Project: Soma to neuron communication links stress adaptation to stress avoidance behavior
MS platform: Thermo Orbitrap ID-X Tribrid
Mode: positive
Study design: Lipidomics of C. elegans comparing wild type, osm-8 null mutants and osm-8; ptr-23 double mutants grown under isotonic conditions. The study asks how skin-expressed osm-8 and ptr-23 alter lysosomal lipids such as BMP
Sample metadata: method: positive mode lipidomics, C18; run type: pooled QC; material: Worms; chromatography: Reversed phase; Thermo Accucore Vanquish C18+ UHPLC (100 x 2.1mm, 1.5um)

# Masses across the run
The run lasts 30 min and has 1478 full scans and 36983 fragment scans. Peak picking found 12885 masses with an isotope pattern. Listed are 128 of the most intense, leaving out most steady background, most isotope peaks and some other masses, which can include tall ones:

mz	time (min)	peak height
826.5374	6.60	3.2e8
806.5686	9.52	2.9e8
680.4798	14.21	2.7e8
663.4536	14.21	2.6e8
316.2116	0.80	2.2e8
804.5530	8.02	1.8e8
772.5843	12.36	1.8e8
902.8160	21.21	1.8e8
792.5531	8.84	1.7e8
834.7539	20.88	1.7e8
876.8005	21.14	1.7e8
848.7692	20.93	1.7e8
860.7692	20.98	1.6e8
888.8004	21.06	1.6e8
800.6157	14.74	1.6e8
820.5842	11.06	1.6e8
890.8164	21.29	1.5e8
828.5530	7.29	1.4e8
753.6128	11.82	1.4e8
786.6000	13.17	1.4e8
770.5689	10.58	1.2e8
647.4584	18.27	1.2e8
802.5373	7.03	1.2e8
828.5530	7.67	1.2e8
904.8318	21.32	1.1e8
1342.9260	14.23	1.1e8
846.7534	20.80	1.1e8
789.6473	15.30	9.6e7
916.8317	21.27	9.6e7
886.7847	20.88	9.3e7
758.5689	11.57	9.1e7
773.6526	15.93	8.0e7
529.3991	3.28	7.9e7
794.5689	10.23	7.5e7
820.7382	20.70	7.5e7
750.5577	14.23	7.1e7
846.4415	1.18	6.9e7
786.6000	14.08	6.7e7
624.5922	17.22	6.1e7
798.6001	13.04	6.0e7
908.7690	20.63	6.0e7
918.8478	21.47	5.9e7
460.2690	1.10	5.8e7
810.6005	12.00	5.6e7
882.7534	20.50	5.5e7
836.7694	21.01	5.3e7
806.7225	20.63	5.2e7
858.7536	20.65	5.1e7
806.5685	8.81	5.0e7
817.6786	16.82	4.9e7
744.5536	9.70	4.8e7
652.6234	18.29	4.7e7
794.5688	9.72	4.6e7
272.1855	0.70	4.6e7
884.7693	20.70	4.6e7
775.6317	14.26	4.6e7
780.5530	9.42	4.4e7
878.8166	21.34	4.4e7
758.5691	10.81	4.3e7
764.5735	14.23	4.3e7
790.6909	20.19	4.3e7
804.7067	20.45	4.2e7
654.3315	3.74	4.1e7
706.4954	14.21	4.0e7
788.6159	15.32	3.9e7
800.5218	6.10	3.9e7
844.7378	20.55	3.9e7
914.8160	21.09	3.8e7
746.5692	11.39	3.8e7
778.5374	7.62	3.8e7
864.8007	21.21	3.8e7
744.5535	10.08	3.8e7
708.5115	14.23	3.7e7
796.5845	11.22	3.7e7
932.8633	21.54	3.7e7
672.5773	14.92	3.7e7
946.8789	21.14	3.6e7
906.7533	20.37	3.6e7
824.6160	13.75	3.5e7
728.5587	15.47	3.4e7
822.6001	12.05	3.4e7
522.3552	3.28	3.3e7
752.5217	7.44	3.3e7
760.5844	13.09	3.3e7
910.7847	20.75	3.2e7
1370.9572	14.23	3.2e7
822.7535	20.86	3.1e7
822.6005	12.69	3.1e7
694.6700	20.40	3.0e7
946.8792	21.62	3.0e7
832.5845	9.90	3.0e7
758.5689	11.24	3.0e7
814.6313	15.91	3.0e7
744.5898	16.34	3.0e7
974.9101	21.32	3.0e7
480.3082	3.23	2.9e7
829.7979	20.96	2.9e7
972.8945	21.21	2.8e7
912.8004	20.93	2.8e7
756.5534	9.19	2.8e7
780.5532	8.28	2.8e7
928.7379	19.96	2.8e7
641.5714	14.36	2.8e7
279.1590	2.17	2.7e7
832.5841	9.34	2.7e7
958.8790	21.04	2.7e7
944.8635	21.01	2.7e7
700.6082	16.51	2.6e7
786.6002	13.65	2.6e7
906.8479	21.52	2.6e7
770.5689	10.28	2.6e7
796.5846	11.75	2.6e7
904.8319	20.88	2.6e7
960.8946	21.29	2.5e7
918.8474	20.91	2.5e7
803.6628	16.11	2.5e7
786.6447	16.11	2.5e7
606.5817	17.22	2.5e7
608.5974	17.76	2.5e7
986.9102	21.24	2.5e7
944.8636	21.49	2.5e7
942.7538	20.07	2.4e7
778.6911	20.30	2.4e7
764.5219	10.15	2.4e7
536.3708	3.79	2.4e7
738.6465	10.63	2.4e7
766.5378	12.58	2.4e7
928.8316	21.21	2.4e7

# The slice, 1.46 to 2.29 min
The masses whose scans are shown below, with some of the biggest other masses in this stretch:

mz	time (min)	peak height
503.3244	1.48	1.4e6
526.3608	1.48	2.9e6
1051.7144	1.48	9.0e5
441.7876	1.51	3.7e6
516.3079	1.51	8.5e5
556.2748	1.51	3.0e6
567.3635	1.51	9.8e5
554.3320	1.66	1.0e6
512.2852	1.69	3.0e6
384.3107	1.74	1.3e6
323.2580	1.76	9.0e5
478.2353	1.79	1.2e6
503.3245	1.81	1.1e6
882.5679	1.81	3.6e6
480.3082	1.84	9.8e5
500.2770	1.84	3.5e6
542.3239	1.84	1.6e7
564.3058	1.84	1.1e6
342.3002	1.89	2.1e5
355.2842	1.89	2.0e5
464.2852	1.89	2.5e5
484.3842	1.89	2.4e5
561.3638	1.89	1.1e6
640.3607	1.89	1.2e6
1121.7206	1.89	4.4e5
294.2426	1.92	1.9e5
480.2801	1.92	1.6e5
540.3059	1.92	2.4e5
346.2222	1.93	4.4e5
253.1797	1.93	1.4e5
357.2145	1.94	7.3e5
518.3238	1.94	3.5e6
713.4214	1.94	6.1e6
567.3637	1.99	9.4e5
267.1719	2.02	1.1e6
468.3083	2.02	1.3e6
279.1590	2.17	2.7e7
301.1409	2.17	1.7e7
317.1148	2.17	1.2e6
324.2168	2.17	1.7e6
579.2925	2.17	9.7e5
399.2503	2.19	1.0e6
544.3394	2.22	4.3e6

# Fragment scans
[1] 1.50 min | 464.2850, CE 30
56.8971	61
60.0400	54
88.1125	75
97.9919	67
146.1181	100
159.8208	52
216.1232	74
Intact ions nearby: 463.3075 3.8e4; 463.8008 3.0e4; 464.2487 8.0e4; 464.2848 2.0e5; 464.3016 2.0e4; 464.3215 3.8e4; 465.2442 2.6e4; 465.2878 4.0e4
Ion formula probably C22H42NO9+. This ion alone may not settle the call. Estimated probability 0.69. The spectrum may be mixed.
Annotated peaks: m/z 88.1125 C5H14N+; m/z 146.1181 C7H16NO2+; m/z 216.1232 C10H18NO4+

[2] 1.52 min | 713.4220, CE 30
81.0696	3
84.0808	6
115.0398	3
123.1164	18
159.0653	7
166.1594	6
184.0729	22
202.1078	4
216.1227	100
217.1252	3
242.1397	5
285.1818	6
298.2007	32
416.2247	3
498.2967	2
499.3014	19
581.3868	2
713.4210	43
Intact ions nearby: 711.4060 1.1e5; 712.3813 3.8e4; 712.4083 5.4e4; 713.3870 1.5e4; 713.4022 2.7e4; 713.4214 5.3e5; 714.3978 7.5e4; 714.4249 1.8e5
By mass alone: 159.0653 C7H11O4+, 123.1164 C9H15+, 84.0808 C5H10N+.

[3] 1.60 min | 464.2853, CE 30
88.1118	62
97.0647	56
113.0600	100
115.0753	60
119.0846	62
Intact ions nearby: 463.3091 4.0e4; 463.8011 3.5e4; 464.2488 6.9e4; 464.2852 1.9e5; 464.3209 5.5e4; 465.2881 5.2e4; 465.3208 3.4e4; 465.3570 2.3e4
Ion formula probably C22H42NO9+. This ion alone may not settle the call. Estimated probability 0.68. The spectrum may be mixed.
Annotated peaks: m/z 88.1118 C5H14N+; m/z 97.0647 C6H9O+; m/z 113.0600 C6H9O2+; m/z 115.0753 C6H11O2+; m/z 119.0846 C9H11+

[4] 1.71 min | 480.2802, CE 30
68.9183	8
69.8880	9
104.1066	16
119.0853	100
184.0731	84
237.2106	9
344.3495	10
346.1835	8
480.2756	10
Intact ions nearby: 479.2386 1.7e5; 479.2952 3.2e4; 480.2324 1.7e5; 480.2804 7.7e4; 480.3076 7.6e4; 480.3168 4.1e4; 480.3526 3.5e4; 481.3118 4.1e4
By mass alone: 119.0853 C9H11+, 104.1066 C5H14NO+. The spectrum may be mixed.

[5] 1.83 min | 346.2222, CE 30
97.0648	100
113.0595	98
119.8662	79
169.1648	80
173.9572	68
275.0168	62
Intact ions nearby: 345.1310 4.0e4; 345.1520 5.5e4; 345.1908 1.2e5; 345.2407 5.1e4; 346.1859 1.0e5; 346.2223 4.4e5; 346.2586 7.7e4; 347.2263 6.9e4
Ion formula probably C17H32NO6+. A better scan would help confirm this. Some main peaks are unassigned, so the spectrum may be mixed.

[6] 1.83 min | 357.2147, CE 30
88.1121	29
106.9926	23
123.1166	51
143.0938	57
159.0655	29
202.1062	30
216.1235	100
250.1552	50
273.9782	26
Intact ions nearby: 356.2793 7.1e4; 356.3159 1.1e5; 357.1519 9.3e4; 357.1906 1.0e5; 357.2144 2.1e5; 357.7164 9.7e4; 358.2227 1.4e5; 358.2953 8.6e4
By mass alone: 123.1166 C9H15+, 88.1121 C5H14N+. The spectrum may be mixed.

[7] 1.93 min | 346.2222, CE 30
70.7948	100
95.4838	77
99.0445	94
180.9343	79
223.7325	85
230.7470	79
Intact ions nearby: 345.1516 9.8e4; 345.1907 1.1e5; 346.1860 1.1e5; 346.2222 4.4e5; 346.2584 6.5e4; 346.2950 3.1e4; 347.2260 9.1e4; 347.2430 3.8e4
Ion formula C17H32NO6+; adduct and structure open. A better scan would help confirm this. Some main peaks are unassigned, so the spectrum may be mixed.

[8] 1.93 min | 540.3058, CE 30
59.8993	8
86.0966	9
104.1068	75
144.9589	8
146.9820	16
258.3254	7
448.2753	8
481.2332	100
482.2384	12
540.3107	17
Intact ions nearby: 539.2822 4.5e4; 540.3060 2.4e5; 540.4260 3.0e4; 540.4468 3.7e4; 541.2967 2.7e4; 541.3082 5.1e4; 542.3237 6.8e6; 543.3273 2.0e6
Ion formula C26H48NNaO7P+; adduct and structure open.

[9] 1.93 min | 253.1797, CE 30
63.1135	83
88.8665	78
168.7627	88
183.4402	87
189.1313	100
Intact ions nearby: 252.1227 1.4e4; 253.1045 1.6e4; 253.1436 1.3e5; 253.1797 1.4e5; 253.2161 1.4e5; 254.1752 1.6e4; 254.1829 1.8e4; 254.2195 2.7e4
Ion formula C15H25O3+; adduct and structure open. A better scan would help confirm this. Some main peaks are unassigned, so the spectrum may be mixed. The spectrum may be mixed.

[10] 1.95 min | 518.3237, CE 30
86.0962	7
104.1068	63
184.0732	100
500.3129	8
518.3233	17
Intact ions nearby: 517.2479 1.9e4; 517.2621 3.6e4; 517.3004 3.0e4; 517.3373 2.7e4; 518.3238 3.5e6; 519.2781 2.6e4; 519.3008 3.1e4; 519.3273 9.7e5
Fragments are those of a lysophosphatidylcholine. Mass fits LPC 18:3, C26H48NO7P, as [M+H]+.
Annotated peaks: m/z 86.0962 C5H12N+; m/z 104.1068 C5H14NO+; m/z 184.0732 C5H15NO4P+; m/z 500.3129 C26H47NO6P+ (H2O lost); m/z 518.3233 C26H49NO7P+ (precursor)

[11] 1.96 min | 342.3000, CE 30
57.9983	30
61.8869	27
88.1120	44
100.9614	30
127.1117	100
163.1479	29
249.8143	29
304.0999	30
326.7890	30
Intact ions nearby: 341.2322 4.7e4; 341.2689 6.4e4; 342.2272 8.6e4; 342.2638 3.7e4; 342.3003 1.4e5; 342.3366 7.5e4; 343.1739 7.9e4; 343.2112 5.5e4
Ion formula probably C20H40NO3+. The spectrum may be mixed.

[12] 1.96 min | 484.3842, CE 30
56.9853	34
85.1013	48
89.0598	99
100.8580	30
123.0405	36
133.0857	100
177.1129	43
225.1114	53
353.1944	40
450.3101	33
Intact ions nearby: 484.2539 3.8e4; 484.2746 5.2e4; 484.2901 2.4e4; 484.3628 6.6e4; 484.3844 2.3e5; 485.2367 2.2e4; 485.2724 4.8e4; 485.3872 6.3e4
Tentatively CCCCCCCCCCOCCOCCOCCOCCOCCOCCOCCO or a related isomer (C24H50O8, [M+NH4]+). Estimated probability 0.59. The spectrum may be mixed.
Annotated peaks: m/z 85.1013 C6H13+; m/z 89.0598 C4H9O2+; m/z 133.0857 C6H13O3+; m/z 225.1114 C12H17O4+

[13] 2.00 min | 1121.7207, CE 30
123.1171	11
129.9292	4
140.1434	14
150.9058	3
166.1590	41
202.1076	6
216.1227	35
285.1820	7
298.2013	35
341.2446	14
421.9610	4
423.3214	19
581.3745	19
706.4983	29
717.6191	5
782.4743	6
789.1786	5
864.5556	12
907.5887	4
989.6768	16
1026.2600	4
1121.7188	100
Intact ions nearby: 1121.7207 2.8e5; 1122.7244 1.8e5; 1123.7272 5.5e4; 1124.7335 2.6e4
Neutral losses: C5H8O4 to 989.6768. By mass alone: 166.1590 C11H20N+, 140.1434 C9H18N+.

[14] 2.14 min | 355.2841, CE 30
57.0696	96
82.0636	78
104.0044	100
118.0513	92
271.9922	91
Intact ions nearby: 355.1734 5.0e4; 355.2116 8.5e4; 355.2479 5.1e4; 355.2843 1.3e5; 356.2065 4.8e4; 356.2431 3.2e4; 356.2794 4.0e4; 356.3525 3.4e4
Ion formula probably C21H39O4+. A better scan would help confirm this. Some main peaks are unassigned, so the spectrum may be mixed. The spectrum may be mixed.

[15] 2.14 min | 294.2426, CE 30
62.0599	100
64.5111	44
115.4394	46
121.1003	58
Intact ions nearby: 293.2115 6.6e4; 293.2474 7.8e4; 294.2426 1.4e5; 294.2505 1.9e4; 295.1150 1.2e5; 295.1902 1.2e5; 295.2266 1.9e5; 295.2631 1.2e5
A weak lead: NAE 16:3, C18H31NO2, [M+H]+. Estimated probability 0.65.
Annotated peaks: m/z 62.0599 C2H8NO+; m/z 121.1003 C9H13+

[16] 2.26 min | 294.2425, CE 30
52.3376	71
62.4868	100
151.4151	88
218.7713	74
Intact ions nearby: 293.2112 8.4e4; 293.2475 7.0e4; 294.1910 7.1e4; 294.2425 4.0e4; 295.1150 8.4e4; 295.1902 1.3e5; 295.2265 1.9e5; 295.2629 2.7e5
Ion formula probably C18H32NO2+. A better scan would help confirm this. Some main peaks are unassigned, so the spectrum may be mixed. The spectrum may be mixed.

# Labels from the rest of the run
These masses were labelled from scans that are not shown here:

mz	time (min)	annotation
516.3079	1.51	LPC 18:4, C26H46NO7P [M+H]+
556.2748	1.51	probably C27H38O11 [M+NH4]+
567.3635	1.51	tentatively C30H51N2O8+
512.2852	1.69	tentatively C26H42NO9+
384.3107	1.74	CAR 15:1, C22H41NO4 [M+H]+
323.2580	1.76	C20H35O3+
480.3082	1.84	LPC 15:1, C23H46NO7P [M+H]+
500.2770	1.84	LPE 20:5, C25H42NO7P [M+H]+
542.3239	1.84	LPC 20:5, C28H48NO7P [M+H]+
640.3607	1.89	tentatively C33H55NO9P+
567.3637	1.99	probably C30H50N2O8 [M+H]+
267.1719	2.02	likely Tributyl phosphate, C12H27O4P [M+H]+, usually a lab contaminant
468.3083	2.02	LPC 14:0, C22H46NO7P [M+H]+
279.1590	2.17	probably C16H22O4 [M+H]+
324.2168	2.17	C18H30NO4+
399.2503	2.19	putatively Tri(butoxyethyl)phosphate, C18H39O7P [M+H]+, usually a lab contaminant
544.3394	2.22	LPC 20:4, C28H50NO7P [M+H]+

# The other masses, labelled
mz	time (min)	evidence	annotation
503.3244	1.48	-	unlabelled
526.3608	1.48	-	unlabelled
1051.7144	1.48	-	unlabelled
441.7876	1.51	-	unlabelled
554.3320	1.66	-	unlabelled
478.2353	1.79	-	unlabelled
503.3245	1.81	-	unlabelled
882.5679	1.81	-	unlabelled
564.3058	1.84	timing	probably [M+Na]+ of the molecule that gives 542.3239 (LPC 20:5)
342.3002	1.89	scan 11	tentatively C20H40NO3+ (the spectrum may be mixed)
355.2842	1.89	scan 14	tentatively C21H39O4+ (the spectrum may be mixed)
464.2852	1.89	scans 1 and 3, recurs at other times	tentatively C22H42NO9+ (the spectrum may be mixed) (perhaps background, or a peak's tail)
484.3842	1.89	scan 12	tentatively CCCCCCCCCCOCCOCCOCCOCCOCCOCCOCCO or an isomer, C24H50O8 [M+NH4]+ (the spectrum may be mixed), usually a lab contaminant
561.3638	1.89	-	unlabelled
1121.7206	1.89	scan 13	unlabelled
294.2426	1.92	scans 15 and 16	tentatively NAE 16:3, C18H31NO2 [M+H]+
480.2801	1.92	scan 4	unlabelled
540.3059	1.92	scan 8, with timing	probably [M+Na]+ of the molecule that gives 518.3238 (LPC 18:3)
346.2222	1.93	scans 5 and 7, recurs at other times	tentatively C17H32NO6+ (the spectrum may be mixed) (perhaps background, or a peak's tail)
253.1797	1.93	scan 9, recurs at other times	probably C15H25O3+ (the spectrum may be mixed) (perhaps background, or a peak's tail)
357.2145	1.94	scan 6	unlabelled
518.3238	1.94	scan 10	LPC 18:3, C26H48NO7P [M+H]+
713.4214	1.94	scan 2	unlabelled
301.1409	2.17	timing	probably [M+Na]+ of the molecule that gives 279.1590 (C16H22O4)
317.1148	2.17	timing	probably [M+K]+ of the molecule that gives 279.1590 (C16H22O4)
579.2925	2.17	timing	probably [2M+Na]+ of the molecule that gives 279.1590 (C16H22O4)

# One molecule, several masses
- At 1.84 min, 2 masses probably come from one molecule, LPC 20:5 (C28H48NO7P): 542.3239 [M+H]+ and 564.3058 [M+Na]+.
- At 1.94 min, 2 masses probably come from one molecule, LPC 18:3 (C26H48NO7P): 518.3238 [M+H]+ and 540.3059 [M+Na]+.
- At 2.17 min, 4 masses probably come from one molecule, C16H22O4: 279.1590 [M+H]+, 301.1409 [M+Na]+, 317.1148 [M+K]+ and 579.2925 [2M+Na]+.